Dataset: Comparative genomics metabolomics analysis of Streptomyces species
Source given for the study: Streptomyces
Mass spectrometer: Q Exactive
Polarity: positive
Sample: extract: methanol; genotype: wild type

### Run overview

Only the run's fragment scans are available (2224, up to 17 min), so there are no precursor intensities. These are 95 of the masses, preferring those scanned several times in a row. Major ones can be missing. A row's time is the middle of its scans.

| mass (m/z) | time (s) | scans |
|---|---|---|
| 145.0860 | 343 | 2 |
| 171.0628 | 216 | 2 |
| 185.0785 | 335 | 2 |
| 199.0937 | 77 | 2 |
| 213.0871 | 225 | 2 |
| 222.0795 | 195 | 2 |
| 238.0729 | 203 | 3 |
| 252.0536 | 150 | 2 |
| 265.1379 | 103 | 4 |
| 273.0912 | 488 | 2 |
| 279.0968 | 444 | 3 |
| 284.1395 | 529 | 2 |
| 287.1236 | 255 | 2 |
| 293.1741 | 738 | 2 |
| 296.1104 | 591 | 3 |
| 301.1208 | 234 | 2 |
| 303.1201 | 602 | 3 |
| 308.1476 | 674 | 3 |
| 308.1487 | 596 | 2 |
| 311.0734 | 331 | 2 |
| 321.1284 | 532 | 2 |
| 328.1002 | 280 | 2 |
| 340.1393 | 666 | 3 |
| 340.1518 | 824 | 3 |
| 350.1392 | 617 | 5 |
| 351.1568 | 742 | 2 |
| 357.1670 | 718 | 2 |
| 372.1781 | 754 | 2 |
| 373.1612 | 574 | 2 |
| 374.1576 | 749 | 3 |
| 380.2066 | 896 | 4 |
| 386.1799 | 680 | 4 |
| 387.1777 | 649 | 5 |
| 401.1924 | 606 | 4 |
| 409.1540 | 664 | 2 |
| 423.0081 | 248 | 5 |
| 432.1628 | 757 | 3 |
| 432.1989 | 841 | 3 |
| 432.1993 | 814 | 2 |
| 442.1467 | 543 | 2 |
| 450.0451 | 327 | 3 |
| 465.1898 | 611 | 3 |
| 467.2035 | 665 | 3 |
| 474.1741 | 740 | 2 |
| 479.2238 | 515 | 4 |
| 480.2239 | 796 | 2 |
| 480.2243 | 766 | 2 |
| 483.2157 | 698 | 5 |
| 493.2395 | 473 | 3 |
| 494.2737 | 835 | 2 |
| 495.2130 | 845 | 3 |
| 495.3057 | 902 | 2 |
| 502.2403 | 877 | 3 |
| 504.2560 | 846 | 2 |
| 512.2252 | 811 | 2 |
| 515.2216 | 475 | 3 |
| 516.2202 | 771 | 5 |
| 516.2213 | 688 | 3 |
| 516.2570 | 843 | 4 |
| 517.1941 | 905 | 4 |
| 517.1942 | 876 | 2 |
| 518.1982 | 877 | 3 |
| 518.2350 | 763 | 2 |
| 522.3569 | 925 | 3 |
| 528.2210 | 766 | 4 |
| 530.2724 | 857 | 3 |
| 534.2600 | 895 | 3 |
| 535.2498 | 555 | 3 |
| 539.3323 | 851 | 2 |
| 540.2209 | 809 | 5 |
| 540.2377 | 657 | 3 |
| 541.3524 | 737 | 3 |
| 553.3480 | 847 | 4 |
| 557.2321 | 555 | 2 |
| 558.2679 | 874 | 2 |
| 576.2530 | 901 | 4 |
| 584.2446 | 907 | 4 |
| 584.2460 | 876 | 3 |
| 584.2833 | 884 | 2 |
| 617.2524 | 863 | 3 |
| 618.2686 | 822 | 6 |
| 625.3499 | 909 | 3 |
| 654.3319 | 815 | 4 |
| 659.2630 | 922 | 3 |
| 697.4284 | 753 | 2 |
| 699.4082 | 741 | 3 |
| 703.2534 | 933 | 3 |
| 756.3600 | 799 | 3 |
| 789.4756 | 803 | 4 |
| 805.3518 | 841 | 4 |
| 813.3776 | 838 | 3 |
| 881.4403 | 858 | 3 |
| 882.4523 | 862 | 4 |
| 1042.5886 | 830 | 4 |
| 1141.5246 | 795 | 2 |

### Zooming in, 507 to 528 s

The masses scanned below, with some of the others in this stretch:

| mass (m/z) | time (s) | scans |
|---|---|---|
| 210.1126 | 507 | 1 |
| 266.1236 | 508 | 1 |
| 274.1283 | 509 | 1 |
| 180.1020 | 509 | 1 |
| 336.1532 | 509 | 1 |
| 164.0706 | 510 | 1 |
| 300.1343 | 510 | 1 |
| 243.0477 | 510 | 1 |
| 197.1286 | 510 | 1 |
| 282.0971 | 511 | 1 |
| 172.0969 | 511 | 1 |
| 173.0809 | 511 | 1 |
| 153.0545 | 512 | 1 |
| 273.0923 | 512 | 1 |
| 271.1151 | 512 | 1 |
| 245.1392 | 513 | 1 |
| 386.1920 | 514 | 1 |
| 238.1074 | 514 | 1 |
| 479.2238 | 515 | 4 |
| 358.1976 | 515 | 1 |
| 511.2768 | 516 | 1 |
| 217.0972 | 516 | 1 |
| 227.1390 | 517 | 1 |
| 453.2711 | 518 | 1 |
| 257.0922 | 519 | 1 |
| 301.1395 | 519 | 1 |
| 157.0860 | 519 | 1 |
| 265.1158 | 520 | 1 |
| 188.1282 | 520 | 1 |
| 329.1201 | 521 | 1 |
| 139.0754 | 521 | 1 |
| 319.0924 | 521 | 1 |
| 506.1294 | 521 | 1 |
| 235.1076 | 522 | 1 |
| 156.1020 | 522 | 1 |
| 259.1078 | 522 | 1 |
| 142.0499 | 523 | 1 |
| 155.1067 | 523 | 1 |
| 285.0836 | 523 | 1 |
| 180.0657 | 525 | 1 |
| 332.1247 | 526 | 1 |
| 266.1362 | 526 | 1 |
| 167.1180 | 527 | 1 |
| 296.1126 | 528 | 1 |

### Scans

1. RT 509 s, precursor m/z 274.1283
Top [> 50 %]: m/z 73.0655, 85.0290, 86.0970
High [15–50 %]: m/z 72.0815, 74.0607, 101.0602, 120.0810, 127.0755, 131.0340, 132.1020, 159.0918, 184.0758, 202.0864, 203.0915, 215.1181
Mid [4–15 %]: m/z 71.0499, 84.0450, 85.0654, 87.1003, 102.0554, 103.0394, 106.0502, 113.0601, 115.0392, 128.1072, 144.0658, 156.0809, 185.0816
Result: Mass differences fit C8H13NO5 to 71.0499. Tentative formulas, best first: C12H20NO6+ 0.84. If C12H20NO6+: assigned ions: 203.0915 C9H15O5+, 202.0864 C12H12NO2+, 184.0758 C12H10NO+, 156.0809 C11H10N+, 144.0658 C6H10NO3+, 132.1020 C6H14NO2+, 131.0340 C5H7O4+, 128.1072 C7H14NO+, 127.0755 C7H11O2+, 120.0810 C8H10N+, 115.0392 C5H7O3+, 113.0601 C6H9O2+, 106.0502 C3H8NO3+, 103.0394 C4H7O3+, 102.0554 C4H8NO2+, 101.0602 C5H9O2+, 86.0970 C5H12N+, 85.0654 C5H9O+, 85.0290 C4H5O2+, 84.0450 C4H6NO+, 74.0607 C3H8NO+, 73.0655 C4H9O+, 72.0815 C4H10N+, 71.0499 C4H7O+.

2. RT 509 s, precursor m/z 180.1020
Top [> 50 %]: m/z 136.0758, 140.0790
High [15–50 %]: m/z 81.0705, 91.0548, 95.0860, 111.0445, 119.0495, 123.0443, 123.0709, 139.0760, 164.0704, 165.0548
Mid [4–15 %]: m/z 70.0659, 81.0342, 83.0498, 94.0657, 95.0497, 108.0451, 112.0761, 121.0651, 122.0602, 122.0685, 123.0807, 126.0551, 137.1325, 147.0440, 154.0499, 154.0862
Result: C10H14NO2+; most likely C10H13NO2 as [M+H]+. No structure assigned.
Peak assignments: 70.0659 = C4H8N+; 81.0342 = C5H5O+ (C5H9NO lost); 81.0705 = C6H9+ (C4H5NO2 lost); 83.0498 = C5H7O+ (C5H7NO lost); 91.0548 = C7H7+ (C3H7NO2 lost); 94.0657 = C6H8N+ (C4H6O2 lost); 95.0497 = C6H7O+ (C4H7NO lost); 95.0860 = C7H11+ (C3H3NO2 lost); 108.0451 = C6H6NO+ (C4H8O lost); 111.0445 = C6H7O2+ (C4H7N lost); 112.0761 = C6H10NO+ (C4H4O lost); 119.0495 = C8H7O+ (C2H7NO lost); 121.0651 = C8H9O+ (C2H5NO lost); 122.0602 = C7H8NO+ (C3H6O lost); 123.0443 = C7H7O2+ (C3H7N lost); 123.0807 = C8H11O+ (C2H3NO lost); 126.0551 = C6H8NO2+ (C4H6 lost); 136.0758 = C8H10NO+ (C2H4O lost); 139.0760 = C8H11O2+ (C2H3N lost); 154.0862 = C8H12NO2+ (C2H2 lost); 164.0704 = C9H10NO2+ (CH4 lost)

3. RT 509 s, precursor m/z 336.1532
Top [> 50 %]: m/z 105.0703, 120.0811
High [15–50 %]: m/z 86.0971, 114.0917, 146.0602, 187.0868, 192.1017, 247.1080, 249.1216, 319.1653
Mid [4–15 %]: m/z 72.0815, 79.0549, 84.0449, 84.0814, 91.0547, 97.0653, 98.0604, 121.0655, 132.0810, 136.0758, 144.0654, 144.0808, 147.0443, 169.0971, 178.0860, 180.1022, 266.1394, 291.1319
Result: Mass differences fit CH3NO to 291.1319. Low-mass fragments fit 169.0971 C8H13N2O2+, 144.0808 C10H10N+, 144.0654 C6H10NO3+, 136.0758 C8H10NO+, 132.0810 C9H10N+, 121.0655 C8H9O+, 120.0811 C8H10N+, 114.0917 C6H12NO+, 105.0703 C8H9+, 98.0604 C5H8NO+, 97.0653 C6H9O+, 91.0547 C7H7+, 86.0971 C5H12N+, 84.0814 C5H10N+, 84.0449 C4H6NO+, 79.0549 C6H7+. Often a marker: 120.0811 (phenylalanine immonium), 86.0971 (leucine or isoleucine immonium); isomers are possible.

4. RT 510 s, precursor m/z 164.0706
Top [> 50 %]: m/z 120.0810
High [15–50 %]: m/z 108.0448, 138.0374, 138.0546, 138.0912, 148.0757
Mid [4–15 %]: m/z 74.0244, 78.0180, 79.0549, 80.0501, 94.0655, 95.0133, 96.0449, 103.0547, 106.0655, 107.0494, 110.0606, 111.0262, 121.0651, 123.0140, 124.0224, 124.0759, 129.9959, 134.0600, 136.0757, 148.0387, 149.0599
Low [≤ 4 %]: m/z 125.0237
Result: Composition C9H10NO2+; not identified further.
Peak assignments: 74.0244 = C2H4NO2+ (C7H6 lost); 79.0549 = C6H7+ (C3H3NO2 lost); 80.0501 = C5H6N+ (C4H4O2 lost); 94.0655 = C6H8N+ (C3H2O2 lost); 95.0133 = C5H3O2+ (C4H7N lost); 96.0449 = C5H6NO+ (C4H4O lost); 103.0547 = C8H7+ (CH3NO2 lost); 106.0655 = C7H8N+ (C2H2O2 lost); 107.0494 = C7H7O+ (C2H3NO lost); 108.0448 = C6H6NO+ (C3H4O lost); 110.0606 = C6H8NO+ (C3H2O lost); 120.0810 = C8H10N+ (CO2 lost); 121.0651 = C8H9O+ (HNCO lost); 134.0600 = C8H8NO+ (CH2O lost); 136.0757 = C8H10NO+ (CO lost); 138.0546 = C7H8NO2+ (C2H2 lost); 148.0387 = C8H6NO2+ (CH4 lost)

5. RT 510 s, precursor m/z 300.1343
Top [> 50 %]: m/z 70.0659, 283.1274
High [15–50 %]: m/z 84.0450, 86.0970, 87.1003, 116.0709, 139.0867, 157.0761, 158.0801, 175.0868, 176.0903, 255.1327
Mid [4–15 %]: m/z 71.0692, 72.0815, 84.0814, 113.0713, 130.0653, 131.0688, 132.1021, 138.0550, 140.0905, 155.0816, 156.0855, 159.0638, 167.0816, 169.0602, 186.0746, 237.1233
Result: Best ion formula, uncertain: C16H18N3O3+. The call may need more than this one scan.
Chance of each structure for C16H17N3O3 [M+H]+: O=C1C2CC3(O)c4ccccc4NC3N2C(=O)C2CCCN12: 24%; none of these: 76%
Peak assignments: 70.0659 = C4H8N+; 72.0815 = C4H10N+; 84.0450 = C4H6NO+; 84.0814 = C5H10N+; 86.0970 = C5H12N+; 113.0713 = C5H9N2O+; 116.0709 = C5H10NO2+; 130.0653 = C9H8N+; 138.0550 = C7H8NO2+; 139.0867 = C7H11N2O+; 155.0816 = C7H11N2O2+; 157.0761 = C10H9N2+; 167.0816 = C8H11N2O2+; 169.0602 = C7H9N2O3+; 175.0868 = C10H11N2O+

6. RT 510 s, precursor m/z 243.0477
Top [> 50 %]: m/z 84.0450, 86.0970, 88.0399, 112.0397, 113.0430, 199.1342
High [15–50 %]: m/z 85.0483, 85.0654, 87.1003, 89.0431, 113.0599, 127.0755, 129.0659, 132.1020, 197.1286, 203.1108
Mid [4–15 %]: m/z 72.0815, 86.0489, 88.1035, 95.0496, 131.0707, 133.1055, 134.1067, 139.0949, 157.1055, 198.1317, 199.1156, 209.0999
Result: Low-mass fragments fit 131.0707 C6H11O3+, 113.0599 C6H9O2+, 112.0397 C5H6NO2+, 88.0399 C3H6NO2+, 85.0654 C5H9O+, 84.0450 C4H6NO+. Often a marker: 84.0450 (glutamate or glutamine fragment); isomers are possible.

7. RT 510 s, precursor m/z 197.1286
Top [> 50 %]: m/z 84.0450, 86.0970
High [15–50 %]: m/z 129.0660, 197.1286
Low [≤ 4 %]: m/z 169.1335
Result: Composition C10H17N2O2+; not identified further. Class: Carboxylic acids and derivatives. May be an in-source fragment.
Peak assignments: 84.0450 = C4H6NO+; 86.0970 = C5H12N+; 129.0660 = C5H9N2O2+ (C5H8 lost); 197.1286 = precursor

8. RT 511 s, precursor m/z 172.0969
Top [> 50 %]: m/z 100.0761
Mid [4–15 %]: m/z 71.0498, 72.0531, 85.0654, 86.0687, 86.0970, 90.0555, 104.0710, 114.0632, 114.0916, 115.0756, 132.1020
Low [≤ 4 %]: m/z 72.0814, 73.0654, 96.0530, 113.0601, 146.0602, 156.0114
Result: C8H14NO3+; most likely C8H13NO3 as [M+H]+. No structure assigned.
Peak assignments: 71.0498 = C4H7O+; 85.0654 = C5H9O+ (C3H5NO2 lost); 86.0970 = C5H12N+ (C3H2O3 lost); 90.0555 = C3H8NO2+ (C5H6O lost); 100.0761 = C5H10NO+ (C3H4O2 lost); 104.0710 = C4H10NO2+ (C4H4O lost); 114.0916 = C6H12NO+ (C2H2O2 lost); 115.0756 = C6H11O2+ (C2H3NO lost)

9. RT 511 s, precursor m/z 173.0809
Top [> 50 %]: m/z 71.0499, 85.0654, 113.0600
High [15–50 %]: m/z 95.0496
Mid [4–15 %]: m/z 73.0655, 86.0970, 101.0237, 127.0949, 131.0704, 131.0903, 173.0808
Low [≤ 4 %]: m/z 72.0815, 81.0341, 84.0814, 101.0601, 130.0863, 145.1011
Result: Composition C8H13O4+; not identified further.
Peak assignments: 71.0499 = C4H7O+; 73.0655 = C4H9O+; 85.0654 = C5H9O+ (C3H4O3 lost); 95.0496 = C6H7O+ (C2H6O3 lost); 101.0237 = C4H5O3+ (C4H8O lost); 113.0600 = C6H9O2+ (C2H4O2 lost); 131.0704 = C6H11O3+ (C2H2O lost); 173.0808 = precursor

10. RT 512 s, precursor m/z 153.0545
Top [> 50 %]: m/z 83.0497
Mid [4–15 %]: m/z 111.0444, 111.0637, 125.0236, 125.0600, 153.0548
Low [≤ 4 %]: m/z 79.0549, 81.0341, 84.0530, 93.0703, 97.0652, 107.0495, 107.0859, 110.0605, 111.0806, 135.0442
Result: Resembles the [M+H-H2O]+ spectrum of 3-(4-methoxy-6-oxopyran-2-yl)butanoic acid (COc1cc(C(C)CC(=O)O)oc(=O)c1, m/z 195.0652); the precursor differs by -C2H2O. That gives C8H9O3+. Treat the relationship as a lead only.
Peak assignments: 83.0497 = C5H7O+ (C3H2O2 lost); 97.0652 = C6H9O+ (C2O2 lost); 107.0495 = C7H7O+ (CH2O2 lost); 111.0444 = C6H7O2+ (C2H2O lost); 125.0236 = C6H5O3+ (C2H4 lost); 125.0600 = C7H9O2+ (CO lost); 153.0548 = precursor

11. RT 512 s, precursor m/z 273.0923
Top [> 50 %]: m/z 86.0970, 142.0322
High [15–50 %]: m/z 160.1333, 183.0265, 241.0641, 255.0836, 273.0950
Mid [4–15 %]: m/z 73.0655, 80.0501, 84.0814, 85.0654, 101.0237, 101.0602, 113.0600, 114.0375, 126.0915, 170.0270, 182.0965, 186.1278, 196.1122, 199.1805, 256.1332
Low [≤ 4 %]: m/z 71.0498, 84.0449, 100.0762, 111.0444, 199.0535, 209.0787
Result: Low-mass fragments fit 126.0915 C7H12NO+, 113.0600 C6H9O2+, 101.0602 C5H9O2+, 101.0237 C4H5O3+, 86.0970 C5H12N+, 80.0501 C5H6N+, 73.0655 C4H9O+. Often a marker: 86.0970 (leucine or isoleucine immonium); isomers are possible.

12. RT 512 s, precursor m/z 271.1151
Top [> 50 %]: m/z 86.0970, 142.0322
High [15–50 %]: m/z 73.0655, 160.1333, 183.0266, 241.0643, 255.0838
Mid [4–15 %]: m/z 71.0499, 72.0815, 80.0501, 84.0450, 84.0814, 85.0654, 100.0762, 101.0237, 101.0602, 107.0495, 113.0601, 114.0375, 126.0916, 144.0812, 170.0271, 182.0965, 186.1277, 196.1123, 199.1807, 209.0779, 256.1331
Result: Low-mass fragments fit 144.0812 C10H10N+, 126.0916 C7H12NO+, 113.0601 C6H9O2+, 101.0602 C5H9O2+, 101.0237 C4H5O3+, 100.0762 C5H10NO+, 85.0654 C5H9O+, 73.0655 C4H9O+, 71.0499 C4H7O+.

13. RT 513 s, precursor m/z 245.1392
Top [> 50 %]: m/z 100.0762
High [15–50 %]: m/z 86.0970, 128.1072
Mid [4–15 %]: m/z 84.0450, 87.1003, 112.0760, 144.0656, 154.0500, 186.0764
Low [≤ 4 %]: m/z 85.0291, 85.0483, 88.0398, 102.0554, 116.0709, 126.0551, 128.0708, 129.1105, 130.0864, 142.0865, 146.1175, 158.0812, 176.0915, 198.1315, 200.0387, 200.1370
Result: Low-mass fragments fit 128.1072 C7H14NO+, 112.0760 C6H10NO+, 100.0762 C5H10NO+, 86.0970 C5H12N+, 84.0450 C4H6NO+. Often a marker: 86.0970 (leucine or isoleucine immonium); isomers are possible.

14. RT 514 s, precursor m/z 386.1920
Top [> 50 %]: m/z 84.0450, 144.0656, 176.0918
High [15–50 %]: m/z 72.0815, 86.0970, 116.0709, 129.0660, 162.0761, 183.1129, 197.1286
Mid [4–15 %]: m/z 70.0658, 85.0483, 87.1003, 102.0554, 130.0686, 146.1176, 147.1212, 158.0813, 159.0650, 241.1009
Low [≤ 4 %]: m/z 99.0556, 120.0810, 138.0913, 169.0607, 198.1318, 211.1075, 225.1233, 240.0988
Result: Best ion formula, uncertain: C17H28N3O7+.
Peak assignments: 70.0658 = C4H8N+; 72.0815 = C4H10N+; 84.0450 = C4H6NO+; 86.0970 = C5H12N+; 102.0554 = C4H8NO2+; 116.0709 = C5H10NO2+; 129.0660 = C5H9N2O2+; 144.0656 = C6H10NO3+; 146.1176 = C7H16NO2+; 158.0813 = C7H12NO3+; 159.0650 = C7H11O4+; 162.0761 = C6H12NO4+; 176.0918 = C7H14NO4+; 183.1129 = C9H15N2O2+; 197.1286 = C10H17N2O2+

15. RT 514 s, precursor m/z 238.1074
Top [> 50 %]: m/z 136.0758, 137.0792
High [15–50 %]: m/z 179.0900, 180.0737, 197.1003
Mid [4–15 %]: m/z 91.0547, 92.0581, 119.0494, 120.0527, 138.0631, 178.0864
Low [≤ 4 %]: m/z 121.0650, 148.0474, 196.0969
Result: C12H16NO4+; most likely C12H15NO4 as [M+H]+. No structure assigned. Much of the strong signal is not assigned to this ion.

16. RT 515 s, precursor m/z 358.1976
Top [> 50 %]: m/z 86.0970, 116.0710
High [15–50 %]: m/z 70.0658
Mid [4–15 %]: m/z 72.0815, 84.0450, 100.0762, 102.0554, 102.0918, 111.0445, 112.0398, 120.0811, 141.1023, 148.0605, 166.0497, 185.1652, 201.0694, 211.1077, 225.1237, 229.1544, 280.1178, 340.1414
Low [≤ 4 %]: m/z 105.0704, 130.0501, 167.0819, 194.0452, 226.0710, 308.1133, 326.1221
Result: C16H28N3O6+; most likely C16H27N3O6 as [M+H]+. No structure assigned.
Chance of each structure for C16H27N3O6 [M+H]+: CCC(C)C(NC(=O)C(CO)NC(C)=O)C(=O)N1CCCC1C(=O)O (in silico): 12%; none of these: 88%
Peak assignments: 70.0658 = C4H8N+; 72.0815 = C4H10N+; 84.0450 = C4H6NO+; 86.0970 = C5H12N+; 100.0762 = C5H10NO+; 102.0554 = C4H8NO2+; 102.0918 = C5H12NO+; 111.0445 = C6H7O2+; 112.0398 = C5H6NO2+; 116.0710 = C5H10NO2+; 120.0811 = C8H10N+; 141.1023 = C7H13N2O+; 148.0605 = C5H10NO4+; 166.0497 = C8H8NO3+; 185.1652 = C10H21N2O+; 211.1077 = C10H15N2O3+; 225.1237 = C11H17N2O3+; 229.1544 = C11H21N2O3+; 280.1178 = C14H18NO5+

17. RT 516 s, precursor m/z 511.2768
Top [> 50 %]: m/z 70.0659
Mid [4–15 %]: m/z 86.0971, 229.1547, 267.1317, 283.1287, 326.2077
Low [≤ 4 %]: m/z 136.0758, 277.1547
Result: C24H39N4O8+; most likely C24H38N4O8 as [M+H]+. No structure assigned.
Peak assignments: 70.0659 = C4H8N+; 86.0971 = C5H12N+; 229.1547 = C11H21N2O3+; 283.1287 = C13H19N2O5+; 326.2077 = C16H28N3O4+

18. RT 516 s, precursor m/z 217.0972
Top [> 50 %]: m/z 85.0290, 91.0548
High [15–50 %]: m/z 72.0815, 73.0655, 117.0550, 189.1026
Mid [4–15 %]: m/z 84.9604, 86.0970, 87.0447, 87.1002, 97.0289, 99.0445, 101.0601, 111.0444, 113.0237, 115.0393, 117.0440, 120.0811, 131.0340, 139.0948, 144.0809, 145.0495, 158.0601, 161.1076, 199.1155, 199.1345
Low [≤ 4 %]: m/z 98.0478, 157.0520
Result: Composition C12H13N2O2+; not identified further.
Chance of each structure for C12H12N2O2 [M+H]+: Cyclo-(dehydroAla-Phe), C=C1NC(=O)C(Cc2ccccc2)NC1=O: 14%; none of these: 86%
Peak assignments: 73.0655 = C4H9O+; 85.0290 = C4H5O2+; 87.0447 = C4H7O2+; 91.0548 = C7H7+; 97.0289 = C5H5O2+; 99.0445 = C5H7O2+; 101.0601 = C5H9O2+; 111.0444 = C6H7O2+; 117.0440 = C7H5N2+; 120.0811 = C8H10N+ (C4H3NO2 lost); 144.0809 = C10H10N+ (C2H3NO2 lost); 158.0601 = C10H8NO+ (C2H5NO lost); 161.1076 = C10H13N2+ (C2O2 lost); 189.1026 = C11H13N2O+ (CO lost)

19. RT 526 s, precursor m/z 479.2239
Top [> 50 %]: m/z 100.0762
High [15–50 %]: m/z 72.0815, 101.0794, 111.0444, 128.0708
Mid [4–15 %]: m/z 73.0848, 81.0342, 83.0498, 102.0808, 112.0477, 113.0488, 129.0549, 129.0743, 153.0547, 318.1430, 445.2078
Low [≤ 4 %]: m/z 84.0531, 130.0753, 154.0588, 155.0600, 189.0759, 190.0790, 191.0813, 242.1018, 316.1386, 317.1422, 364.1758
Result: Best ion formula, uncertain: C20H35N2O11+. This ion alone may not settle the call.
Peak assignments: 72.0815 = C4H10N+; 81.0342 = C5H5O+; 83.0498 = C5H7O+; 100.0762 = C5H10NO+; 111.0444 = C6H7O2+; 128.0708 = C6H10NO2+; 129.0549 = C6H9O3+; 153.0547 = C8H9O3+

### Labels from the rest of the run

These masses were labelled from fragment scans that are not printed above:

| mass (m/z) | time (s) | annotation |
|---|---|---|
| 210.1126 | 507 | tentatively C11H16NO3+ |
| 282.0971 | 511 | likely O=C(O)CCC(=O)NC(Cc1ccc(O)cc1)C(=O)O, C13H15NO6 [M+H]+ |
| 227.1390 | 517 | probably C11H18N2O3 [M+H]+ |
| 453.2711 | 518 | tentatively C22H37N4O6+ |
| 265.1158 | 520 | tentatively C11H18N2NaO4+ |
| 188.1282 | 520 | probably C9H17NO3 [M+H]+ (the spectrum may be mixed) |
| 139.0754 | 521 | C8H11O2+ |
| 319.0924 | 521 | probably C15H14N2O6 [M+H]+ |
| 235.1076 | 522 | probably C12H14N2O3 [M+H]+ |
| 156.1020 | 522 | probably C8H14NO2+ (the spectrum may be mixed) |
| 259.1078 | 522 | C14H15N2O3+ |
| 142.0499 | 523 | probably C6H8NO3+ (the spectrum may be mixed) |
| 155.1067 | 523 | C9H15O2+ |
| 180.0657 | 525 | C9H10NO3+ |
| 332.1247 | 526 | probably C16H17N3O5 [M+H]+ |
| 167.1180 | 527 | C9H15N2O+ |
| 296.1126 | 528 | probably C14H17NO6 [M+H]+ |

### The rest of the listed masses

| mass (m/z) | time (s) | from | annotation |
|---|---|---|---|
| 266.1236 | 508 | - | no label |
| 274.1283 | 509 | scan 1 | no label |
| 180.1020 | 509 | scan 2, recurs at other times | probably C10H13NO2 [M+H]+ (perhaps background, or a peak's tail) |
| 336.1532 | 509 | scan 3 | no label |
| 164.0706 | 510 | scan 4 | C9H10NO2+ |
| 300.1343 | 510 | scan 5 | tentatively C16H18N3O3+ |
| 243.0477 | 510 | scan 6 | no label |
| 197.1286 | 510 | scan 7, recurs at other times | C10H17N2O2+ (perhaps background, or a peak's tail) |
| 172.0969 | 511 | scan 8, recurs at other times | probably C8H13NO3 [M+H]+ (perhaps background, or a peak's tail) |
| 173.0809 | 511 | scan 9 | C8H13O4+ |
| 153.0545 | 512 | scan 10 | C8H9O3+ |
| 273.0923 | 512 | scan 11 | no label |
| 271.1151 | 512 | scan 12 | no label |
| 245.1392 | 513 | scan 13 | no label |
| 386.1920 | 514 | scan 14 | tentatively C17H28N3O7+ |
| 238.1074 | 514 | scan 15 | probably C12H15NO4 [M+H]+ (the spectrum may be mixed) |
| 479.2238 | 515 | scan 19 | tentatively C20H35N2O11+ |
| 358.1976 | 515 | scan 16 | probably C16H27N3O6 [M+H]+ |
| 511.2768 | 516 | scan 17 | probably C24H38N4O8 [M+H]+ |
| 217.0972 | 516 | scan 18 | C12H13N2O2+ |
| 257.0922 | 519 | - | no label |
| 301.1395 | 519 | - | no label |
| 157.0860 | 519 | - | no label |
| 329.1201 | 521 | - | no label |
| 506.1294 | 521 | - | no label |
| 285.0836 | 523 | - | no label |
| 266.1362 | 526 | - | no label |